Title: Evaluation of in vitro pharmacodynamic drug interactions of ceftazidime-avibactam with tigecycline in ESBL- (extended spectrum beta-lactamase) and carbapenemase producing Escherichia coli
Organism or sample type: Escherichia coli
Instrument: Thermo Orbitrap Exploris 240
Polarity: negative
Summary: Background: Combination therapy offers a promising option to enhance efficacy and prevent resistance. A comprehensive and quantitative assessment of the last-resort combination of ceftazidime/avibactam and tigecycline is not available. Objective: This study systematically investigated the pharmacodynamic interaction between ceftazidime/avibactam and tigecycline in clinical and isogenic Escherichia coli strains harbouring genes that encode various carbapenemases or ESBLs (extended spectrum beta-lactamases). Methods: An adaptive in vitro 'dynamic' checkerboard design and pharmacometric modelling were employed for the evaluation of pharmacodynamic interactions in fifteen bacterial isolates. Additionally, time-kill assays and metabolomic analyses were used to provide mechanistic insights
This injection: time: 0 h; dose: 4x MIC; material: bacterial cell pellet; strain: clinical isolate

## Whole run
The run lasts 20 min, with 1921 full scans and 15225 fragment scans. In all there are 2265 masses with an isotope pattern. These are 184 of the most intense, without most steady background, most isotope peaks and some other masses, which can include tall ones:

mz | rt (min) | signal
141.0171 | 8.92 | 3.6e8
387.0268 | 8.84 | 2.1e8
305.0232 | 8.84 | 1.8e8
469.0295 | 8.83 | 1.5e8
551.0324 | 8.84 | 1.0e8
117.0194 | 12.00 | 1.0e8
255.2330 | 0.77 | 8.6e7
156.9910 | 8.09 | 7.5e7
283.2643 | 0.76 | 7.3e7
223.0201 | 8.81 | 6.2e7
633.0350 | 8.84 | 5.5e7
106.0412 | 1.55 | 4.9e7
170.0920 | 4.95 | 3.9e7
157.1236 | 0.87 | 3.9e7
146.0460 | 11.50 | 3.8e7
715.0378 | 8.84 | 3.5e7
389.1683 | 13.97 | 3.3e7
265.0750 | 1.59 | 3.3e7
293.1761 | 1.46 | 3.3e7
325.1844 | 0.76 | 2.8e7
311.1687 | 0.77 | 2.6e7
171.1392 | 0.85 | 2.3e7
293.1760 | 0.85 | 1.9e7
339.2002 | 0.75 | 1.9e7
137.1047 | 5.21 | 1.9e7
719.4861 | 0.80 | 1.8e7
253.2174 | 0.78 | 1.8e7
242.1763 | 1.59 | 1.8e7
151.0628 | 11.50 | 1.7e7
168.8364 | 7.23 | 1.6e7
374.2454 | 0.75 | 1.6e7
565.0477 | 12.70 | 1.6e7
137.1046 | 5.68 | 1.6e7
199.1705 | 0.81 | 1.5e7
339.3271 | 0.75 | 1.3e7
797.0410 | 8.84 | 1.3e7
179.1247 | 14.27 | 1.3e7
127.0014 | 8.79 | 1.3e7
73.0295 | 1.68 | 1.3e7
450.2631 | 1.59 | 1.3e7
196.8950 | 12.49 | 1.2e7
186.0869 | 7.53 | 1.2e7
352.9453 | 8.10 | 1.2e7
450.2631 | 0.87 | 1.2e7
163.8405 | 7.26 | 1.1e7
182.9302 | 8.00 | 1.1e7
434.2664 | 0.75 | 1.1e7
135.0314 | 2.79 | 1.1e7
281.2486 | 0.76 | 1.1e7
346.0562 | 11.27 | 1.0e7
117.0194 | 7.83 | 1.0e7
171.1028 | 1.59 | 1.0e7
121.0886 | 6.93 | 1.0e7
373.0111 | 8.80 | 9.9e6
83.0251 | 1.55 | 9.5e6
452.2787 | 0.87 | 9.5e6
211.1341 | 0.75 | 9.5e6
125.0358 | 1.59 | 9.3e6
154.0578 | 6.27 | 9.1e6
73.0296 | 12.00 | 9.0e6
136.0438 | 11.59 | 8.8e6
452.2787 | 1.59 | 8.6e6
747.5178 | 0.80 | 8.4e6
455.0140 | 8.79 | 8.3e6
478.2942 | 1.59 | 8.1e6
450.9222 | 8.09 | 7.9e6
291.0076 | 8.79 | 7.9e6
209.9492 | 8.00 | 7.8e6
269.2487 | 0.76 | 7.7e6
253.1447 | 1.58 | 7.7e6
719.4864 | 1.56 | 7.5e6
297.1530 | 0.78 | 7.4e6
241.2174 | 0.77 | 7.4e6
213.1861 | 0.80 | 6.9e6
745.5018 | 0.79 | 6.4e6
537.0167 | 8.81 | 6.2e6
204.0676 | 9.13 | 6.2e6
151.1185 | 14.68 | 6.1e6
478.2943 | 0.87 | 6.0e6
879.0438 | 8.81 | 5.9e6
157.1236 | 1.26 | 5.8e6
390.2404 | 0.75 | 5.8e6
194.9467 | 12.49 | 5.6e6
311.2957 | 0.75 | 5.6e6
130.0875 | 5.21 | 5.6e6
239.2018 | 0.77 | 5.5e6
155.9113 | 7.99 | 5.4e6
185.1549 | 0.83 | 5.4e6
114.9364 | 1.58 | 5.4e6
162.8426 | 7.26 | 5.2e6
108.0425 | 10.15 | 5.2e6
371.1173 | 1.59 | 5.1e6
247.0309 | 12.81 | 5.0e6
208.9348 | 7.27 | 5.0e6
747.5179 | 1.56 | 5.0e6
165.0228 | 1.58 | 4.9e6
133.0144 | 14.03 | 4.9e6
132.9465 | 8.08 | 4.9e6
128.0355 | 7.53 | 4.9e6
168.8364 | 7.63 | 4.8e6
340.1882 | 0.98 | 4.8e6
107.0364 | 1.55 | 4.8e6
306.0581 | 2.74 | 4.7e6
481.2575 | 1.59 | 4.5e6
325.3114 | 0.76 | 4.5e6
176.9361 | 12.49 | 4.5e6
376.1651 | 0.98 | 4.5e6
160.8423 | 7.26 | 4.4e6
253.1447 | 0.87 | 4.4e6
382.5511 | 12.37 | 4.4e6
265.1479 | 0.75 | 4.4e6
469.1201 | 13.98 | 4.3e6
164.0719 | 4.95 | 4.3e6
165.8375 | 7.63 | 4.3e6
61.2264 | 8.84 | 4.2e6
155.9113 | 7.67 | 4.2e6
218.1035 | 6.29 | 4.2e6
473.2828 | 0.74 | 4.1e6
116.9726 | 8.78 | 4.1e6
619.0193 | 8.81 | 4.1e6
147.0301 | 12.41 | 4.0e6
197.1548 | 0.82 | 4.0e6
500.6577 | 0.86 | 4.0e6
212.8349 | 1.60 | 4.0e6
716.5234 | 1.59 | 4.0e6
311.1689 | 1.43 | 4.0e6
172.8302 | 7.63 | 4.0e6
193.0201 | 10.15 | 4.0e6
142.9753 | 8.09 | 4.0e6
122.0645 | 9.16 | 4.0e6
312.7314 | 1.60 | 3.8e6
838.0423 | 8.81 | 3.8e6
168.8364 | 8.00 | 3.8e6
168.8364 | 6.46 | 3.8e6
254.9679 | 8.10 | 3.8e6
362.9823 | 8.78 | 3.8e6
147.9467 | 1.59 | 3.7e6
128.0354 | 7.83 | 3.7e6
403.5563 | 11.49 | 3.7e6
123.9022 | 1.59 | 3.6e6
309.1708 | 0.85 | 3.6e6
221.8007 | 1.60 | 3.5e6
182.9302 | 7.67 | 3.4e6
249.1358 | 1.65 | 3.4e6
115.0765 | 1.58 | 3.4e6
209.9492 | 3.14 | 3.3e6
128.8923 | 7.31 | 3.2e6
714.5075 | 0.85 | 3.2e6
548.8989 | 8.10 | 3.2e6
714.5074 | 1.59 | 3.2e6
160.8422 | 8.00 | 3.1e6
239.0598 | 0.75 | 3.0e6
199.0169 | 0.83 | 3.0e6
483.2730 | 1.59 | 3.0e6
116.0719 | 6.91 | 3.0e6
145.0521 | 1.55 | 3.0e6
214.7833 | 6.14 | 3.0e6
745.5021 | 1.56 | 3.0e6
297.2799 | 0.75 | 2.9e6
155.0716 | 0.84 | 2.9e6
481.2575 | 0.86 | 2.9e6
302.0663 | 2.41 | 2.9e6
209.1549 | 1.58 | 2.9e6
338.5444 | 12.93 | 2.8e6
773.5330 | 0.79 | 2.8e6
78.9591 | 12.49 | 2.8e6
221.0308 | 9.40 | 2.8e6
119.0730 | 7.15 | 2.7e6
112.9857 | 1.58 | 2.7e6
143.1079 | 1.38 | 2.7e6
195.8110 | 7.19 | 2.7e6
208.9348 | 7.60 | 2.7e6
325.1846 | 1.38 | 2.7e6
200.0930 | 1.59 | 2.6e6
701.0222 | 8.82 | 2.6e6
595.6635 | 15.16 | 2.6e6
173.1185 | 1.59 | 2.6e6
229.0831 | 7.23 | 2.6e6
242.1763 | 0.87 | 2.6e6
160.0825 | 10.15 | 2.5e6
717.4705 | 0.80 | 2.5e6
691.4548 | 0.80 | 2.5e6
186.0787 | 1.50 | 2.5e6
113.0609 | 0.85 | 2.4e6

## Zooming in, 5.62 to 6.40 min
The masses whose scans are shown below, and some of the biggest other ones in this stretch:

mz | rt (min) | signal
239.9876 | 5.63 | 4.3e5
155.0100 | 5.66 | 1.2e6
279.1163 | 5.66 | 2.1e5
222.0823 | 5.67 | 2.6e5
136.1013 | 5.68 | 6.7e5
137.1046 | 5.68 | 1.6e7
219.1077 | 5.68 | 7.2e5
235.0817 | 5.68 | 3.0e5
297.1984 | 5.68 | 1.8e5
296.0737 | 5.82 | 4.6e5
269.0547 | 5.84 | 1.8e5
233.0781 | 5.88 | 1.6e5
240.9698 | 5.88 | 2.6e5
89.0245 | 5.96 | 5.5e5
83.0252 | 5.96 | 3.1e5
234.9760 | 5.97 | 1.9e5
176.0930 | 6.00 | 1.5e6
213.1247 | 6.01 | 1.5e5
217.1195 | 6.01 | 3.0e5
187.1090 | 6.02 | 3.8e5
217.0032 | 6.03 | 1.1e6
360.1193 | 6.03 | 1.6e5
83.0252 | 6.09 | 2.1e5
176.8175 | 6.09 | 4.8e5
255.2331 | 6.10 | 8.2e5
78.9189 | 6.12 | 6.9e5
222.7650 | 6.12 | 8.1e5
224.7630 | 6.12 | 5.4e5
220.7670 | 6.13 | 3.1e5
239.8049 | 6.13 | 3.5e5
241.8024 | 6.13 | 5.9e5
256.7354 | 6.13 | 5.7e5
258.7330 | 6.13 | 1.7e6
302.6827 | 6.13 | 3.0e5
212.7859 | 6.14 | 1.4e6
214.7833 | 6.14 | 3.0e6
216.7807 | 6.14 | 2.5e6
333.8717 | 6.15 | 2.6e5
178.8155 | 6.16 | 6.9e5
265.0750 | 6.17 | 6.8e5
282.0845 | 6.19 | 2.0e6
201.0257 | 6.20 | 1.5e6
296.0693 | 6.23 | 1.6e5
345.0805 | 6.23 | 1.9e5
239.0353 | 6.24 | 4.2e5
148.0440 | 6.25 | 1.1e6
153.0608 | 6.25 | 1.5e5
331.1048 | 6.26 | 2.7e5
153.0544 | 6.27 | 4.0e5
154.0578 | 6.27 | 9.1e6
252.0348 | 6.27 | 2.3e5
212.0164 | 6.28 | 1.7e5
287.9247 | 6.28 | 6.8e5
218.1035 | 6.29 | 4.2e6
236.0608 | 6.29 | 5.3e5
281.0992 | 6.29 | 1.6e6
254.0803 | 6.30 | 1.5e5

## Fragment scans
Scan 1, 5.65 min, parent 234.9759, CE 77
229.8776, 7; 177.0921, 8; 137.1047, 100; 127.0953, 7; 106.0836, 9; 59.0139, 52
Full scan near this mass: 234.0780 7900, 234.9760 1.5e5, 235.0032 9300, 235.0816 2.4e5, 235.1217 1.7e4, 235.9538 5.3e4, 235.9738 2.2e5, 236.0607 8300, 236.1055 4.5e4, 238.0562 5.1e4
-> Likely inorganic or metal-containing ion. A better scan would help confirm this. The spectrum may be mixed.

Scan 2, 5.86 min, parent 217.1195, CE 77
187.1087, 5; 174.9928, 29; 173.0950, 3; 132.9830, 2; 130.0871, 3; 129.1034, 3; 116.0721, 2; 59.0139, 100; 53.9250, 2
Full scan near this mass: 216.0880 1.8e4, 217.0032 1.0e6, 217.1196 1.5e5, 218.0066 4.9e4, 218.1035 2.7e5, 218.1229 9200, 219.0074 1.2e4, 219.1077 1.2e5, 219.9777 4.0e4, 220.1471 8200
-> The ion is C9H17N2O4-.
Peak assignments:
m/z 59.0139 C2H3O2-
m/z 187.1087 C8H15N2O3- loss of CH2O

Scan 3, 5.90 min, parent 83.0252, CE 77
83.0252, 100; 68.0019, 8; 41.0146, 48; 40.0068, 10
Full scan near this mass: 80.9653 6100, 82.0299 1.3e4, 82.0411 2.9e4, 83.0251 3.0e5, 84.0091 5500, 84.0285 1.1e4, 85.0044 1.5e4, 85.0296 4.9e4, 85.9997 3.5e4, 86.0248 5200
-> C3H3N2O-; most likely C3H4N2O as [M-H]-. No structure assigned.
Structure candidates for C3H4N2O [M-H]-, most likely first:
N-cyanoacetamide, CC(=O)NC#N (0.43)
something else (0.57)
Peak assignments:
m/z 68.0019 C2N2O-•
m/z 83.0252 C3H3N2O- precursor

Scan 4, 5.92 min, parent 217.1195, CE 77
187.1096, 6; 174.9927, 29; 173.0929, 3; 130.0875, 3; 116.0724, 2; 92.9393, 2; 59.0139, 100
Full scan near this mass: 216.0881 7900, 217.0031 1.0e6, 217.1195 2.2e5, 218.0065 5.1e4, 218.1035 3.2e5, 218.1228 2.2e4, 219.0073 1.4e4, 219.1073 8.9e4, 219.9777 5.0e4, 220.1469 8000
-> The ion is C9H17N2O4-.
Peak assignments:
m/z 59.0139 C2H3O2-
m/z 187.1096 C8H15N2O3- loss of CH2O

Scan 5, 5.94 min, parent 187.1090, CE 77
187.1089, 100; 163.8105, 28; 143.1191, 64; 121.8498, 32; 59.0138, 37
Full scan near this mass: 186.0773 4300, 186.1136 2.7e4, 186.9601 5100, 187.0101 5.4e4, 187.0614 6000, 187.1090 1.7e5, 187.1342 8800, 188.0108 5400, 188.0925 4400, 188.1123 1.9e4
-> C8H15N2O3-; most likely C8H16N2O3 as [M-H]-. No structure assigned.
Peak assignments:
m/z 59.0138 C2H3O2-
m/z 143.1191 C7H15N2O- loss of CO2
m/z 187.1089 C8H15N2O3- precursor

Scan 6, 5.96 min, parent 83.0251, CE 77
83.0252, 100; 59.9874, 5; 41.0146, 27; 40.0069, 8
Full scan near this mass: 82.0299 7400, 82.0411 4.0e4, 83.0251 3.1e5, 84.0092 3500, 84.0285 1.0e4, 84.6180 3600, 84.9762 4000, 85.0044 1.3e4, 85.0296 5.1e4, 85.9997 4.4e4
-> The ion is C3H3N2O-.
Structure candidates for C3H4N2O [M-H]-, most likely first:
1,3-Dihydroimidazol-2-one, O=c1[nH]cc[nH]1 (0.11)
Cyanoacetamide, N#CCC(N)=O (0.03)
something else (0.86)

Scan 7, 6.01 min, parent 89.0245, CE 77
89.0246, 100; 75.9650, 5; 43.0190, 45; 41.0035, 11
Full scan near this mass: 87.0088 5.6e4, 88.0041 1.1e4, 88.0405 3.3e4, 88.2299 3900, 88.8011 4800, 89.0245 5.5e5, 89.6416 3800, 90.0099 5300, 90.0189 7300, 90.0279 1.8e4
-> The ion is C3H5O3-.
Peak assignments:
m/z 41.0035 C2HO- loss of CH4O2
m/z 43.0190 C2H3O- loss of CH2O2
m/z 89.0246 C3H5O3- precursor

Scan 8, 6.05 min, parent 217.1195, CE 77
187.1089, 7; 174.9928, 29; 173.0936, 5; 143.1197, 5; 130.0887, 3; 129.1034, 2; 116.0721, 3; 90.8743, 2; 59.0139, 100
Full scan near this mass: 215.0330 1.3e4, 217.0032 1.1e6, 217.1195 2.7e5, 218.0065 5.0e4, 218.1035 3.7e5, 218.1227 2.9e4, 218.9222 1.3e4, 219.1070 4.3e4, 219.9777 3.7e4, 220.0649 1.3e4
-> The ion is C9H17N2O4-.
Peak assignments:
m/z 59.0139 C2H3O2-
m/z 143.1197 C7H15N2O- loss of C2H2O3
m/z 173.0936 C7H13N2O3- loss of C2H4O
m/z 187.1089 C8H15N2O3- loss of CH2O

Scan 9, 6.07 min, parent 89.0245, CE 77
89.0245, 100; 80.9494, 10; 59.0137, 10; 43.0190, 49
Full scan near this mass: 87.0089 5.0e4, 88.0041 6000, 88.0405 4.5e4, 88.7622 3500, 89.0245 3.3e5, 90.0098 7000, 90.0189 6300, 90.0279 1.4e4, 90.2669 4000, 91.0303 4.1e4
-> The ion is C3H5O3-.
Peak assignments:
m/z 43.0190 C2H3O- loss of CH2O2
m/z 59.0137 C2H3O2- loss of CH2O
m/z 89.0245 C3H5O3- precursor

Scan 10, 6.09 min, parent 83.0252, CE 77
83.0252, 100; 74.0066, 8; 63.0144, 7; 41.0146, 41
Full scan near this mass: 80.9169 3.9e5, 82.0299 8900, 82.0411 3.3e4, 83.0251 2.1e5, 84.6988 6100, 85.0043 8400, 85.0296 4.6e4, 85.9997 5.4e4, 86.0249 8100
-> The ion is C3H3N2O-.
Structure candidates for C3H4N2O [M-H]-, most likely first:
1,3-Dihydroimidazol-2-one, O=c1[nH]cc[nH]1 (0.19)
Cyanoacetamide, N#CCC(N)=O (0.04)
something else (0.77)

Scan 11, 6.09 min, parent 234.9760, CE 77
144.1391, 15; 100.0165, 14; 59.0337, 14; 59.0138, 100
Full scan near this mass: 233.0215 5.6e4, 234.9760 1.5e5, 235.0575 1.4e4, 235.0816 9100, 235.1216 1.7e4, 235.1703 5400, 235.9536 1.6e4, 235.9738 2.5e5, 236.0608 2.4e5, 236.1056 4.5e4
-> Likely inorganic or metal-containing ion. A better scan would help confirm this.

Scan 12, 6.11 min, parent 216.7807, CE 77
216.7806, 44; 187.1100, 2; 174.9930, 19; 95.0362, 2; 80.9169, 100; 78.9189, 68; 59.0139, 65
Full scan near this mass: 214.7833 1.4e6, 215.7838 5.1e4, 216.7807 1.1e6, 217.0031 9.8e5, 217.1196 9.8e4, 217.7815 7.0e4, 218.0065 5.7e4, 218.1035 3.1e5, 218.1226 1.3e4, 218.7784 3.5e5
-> Likely inorganic or metal-containing ion.

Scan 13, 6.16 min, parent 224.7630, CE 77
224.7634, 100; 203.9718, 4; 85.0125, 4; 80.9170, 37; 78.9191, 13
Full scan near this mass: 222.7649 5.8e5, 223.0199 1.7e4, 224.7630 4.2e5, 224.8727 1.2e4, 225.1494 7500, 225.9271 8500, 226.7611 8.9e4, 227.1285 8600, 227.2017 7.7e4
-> Likely inorganic or metal-containing ion.

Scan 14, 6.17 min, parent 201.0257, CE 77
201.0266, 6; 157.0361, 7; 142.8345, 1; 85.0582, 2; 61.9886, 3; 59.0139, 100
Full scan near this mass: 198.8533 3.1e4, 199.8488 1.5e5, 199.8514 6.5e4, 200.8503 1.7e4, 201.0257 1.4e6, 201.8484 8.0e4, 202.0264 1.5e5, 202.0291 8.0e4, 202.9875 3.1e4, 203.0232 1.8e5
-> Ranked ion formulas (unconfirmed): C5H13O4S2- 0.12. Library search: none.

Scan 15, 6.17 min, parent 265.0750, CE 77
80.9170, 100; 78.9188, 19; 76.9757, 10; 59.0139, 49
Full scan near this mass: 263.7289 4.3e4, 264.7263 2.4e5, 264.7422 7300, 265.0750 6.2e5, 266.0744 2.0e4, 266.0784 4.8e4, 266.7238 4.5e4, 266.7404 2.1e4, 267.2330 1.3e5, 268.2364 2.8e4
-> Best ion formula, uncertain: C10H17O6S-. A better scan would help confirm this. Some main peaks are unassigned, so the spectrum may be mixed.

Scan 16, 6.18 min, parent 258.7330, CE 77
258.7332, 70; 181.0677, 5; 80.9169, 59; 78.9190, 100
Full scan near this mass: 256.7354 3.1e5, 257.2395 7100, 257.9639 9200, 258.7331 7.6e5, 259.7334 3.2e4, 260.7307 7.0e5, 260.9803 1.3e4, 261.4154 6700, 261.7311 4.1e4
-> Likely inorganic or metal-containing ion. A better scan would help confirm this.

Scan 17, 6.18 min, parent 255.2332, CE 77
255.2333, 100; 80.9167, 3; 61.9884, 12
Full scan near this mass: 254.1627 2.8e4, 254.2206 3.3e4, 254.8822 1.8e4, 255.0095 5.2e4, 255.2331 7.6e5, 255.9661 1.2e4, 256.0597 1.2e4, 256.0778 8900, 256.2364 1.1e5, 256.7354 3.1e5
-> The ion is C16H31O2-. A better scan would help confirm this.

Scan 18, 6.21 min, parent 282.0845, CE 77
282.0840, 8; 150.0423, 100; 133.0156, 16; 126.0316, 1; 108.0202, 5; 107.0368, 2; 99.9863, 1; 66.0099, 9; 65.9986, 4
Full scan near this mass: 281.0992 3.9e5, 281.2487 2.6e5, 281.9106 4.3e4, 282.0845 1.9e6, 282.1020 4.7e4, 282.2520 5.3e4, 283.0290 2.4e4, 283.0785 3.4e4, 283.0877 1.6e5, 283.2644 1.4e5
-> Likely Guanosine, Nc1nc2c(ncn2C2OC(CO)C(O)C2O)c(=O)[nH]1 (C10H13N5O5, [M-H]-).
Structure candidates for C10H13N5O5 [M-H]-, most likely first:
Guanosine, Nc1nc2c(ncn2C2OC(CO)C(O)C2O)c(=O)[nH]1 (0.83)
something else (0.17)
Peak assignments:
m/z 65.9986 C3NO-
m/z 108.0202 C4H2N3O-
m/z 150.0423 C5H4N5O- from *n1cnc2c(=O)[nH]c(N)nc21
m/z 282.0840 C10H12N5O5- precursor

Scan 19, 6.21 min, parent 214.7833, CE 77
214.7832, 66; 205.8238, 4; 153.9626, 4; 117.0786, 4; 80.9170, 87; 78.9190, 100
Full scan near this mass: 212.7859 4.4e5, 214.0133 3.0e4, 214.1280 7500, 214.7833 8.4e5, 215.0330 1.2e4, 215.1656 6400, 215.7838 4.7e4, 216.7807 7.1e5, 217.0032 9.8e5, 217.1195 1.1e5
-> Likely inorganic or metal-containing ion.

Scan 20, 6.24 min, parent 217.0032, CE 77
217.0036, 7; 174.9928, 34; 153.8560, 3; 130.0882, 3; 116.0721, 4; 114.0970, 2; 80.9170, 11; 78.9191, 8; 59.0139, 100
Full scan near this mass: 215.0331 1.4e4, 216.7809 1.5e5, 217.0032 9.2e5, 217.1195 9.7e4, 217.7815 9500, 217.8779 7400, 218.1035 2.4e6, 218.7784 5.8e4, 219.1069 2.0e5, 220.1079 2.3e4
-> Neutral losses: C2H2O to 174.9928. Ranked ion formulas (unconfirmed): C4H11O6P2- 0.32. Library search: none.

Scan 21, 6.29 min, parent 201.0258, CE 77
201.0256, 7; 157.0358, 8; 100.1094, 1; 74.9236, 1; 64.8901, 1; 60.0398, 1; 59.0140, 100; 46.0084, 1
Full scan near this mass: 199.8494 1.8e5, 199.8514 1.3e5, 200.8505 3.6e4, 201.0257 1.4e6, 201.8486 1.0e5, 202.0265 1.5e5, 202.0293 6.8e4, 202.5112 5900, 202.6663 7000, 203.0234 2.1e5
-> Ranked ion formulas (unconfirmed): C5H13O4S2- 0.14. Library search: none.

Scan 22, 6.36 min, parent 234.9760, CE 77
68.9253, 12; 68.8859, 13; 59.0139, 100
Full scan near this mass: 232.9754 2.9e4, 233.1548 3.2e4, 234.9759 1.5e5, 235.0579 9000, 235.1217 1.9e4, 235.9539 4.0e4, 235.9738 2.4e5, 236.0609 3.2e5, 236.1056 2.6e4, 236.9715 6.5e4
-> Likely inorganic or metal-containing ion. A better scan would help confirm this.

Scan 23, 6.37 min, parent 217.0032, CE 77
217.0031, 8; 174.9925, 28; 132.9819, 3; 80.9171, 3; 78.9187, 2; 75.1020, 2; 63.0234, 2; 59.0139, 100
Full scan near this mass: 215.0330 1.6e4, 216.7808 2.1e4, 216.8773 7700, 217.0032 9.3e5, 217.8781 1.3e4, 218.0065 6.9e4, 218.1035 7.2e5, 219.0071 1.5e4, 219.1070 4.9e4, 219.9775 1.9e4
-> Neutral losses: C2H2O to 174.9925. No formula scored well. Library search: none.

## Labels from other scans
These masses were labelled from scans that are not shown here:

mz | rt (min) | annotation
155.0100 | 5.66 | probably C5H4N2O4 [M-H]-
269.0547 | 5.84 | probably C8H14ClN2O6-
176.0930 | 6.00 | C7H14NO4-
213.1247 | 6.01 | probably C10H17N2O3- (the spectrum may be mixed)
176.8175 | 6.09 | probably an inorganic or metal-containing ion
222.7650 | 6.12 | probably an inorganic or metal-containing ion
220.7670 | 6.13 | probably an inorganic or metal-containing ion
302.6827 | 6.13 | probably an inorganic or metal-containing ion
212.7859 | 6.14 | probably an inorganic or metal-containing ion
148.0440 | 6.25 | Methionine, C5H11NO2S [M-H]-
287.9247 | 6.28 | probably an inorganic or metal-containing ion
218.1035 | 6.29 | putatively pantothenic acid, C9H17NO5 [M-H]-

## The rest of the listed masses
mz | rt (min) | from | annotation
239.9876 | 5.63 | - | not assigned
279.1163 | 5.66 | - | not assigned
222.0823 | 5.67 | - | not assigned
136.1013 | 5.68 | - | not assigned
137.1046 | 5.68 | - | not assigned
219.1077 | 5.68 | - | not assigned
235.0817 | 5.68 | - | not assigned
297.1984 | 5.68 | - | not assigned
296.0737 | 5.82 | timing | probably [M+NO3]- of the molecule that gives 269.0547 (C8H14N2O6)
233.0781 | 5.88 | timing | probably [M-H]- of the molecule that gives 269.0547 (C8H14N2O6)
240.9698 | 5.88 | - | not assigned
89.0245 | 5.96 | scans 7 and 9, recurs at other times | C3H5O3- (perhaps background, or a peak's tail)
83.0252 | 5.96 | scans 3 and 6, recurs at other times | probably C3H4N2O [M-H]- (perhaps background, or a peak's tail)
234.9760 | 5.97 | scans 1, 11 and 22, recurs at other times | probably an inorganic or metal-containing ion (perhaps background, or a peak's tail)
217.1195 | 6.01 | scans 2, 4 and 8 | C9H17N2O4-
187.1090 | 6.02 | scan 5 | probably C8H16N2O3 [M-H]-
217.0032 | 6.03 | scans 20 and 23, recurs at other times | not assigned (perhaps background, or a peak's tail)
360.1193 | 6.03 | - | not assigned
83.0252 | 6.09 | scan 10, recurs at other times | C3H3N2O- (perhaps background, or a peak's tail)
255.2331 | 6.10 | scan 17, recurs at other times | probably C16H31O2- (perhaps background, or a peak's tail)
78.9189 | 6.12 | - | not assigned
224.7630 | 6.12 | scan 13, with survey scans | probably an isotope peak of 222.7650
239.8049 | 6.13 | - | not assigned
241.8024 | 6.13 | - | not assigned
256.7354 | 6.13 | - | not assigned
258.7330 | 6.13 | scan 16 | probably an inorganic or metal-containing ion
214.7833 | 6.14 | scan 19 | probably an inorganic or metal-containing ion
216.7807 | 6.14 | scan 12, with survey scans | probably an isotope peak of 214.7833
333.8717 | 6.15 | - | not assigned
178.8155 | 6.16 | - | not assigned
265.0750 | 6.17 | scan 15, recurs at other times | tentatively C10H17O6S- (the spectrum may be mixed) (perhaps background, or a peak's tail)
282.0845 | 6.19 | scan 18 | likely Guanosine, C10H13N5O5 [M-H]-
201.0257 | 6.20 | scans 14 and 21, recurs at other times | not assigned (perhaps background, or a peak's tail)
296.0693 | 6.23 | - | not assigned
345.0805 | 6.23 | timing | probably [M+NO3]- of the molecule that gives 282.0845 (likely Guanosine)
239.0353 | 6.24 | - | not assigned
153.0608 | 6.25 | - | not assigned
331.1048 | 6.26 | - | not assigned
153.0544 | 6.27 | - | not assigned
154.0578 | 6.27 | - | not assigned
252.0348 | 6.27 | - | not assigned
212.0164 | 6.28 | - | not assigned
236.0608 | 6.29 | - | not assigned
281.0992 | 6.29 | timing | probably [M+NO3]- of the molecule that gives 218.1035 (putatively pantothenic acid)
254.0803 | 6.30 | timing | probably [M+Cl]- of the molecule that gives 218.1035 (putatively pantothenic acid)

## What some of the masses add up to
- At 5.84 min, 3 masses probably come from one molecule, C8H14N2O6: 269.0547 [M+Cl]-, 233.0781 [M-H]- and 296.0737 [M+NO3]-.
- At 6.19 min, 2 masses probably come from one molecule, likely Guanosine (C10H13N5O5): 282.0845 [M-H]- and 345.0805 [M+NO3]-.
- At 6.29 min, 3 masses probably come from one molecule, putatively pantothenic acid (C9H17NO5): 218.1035 [M-H]-, 254.0803 [M+Cl]- and 281.0992 [M+NO3]-.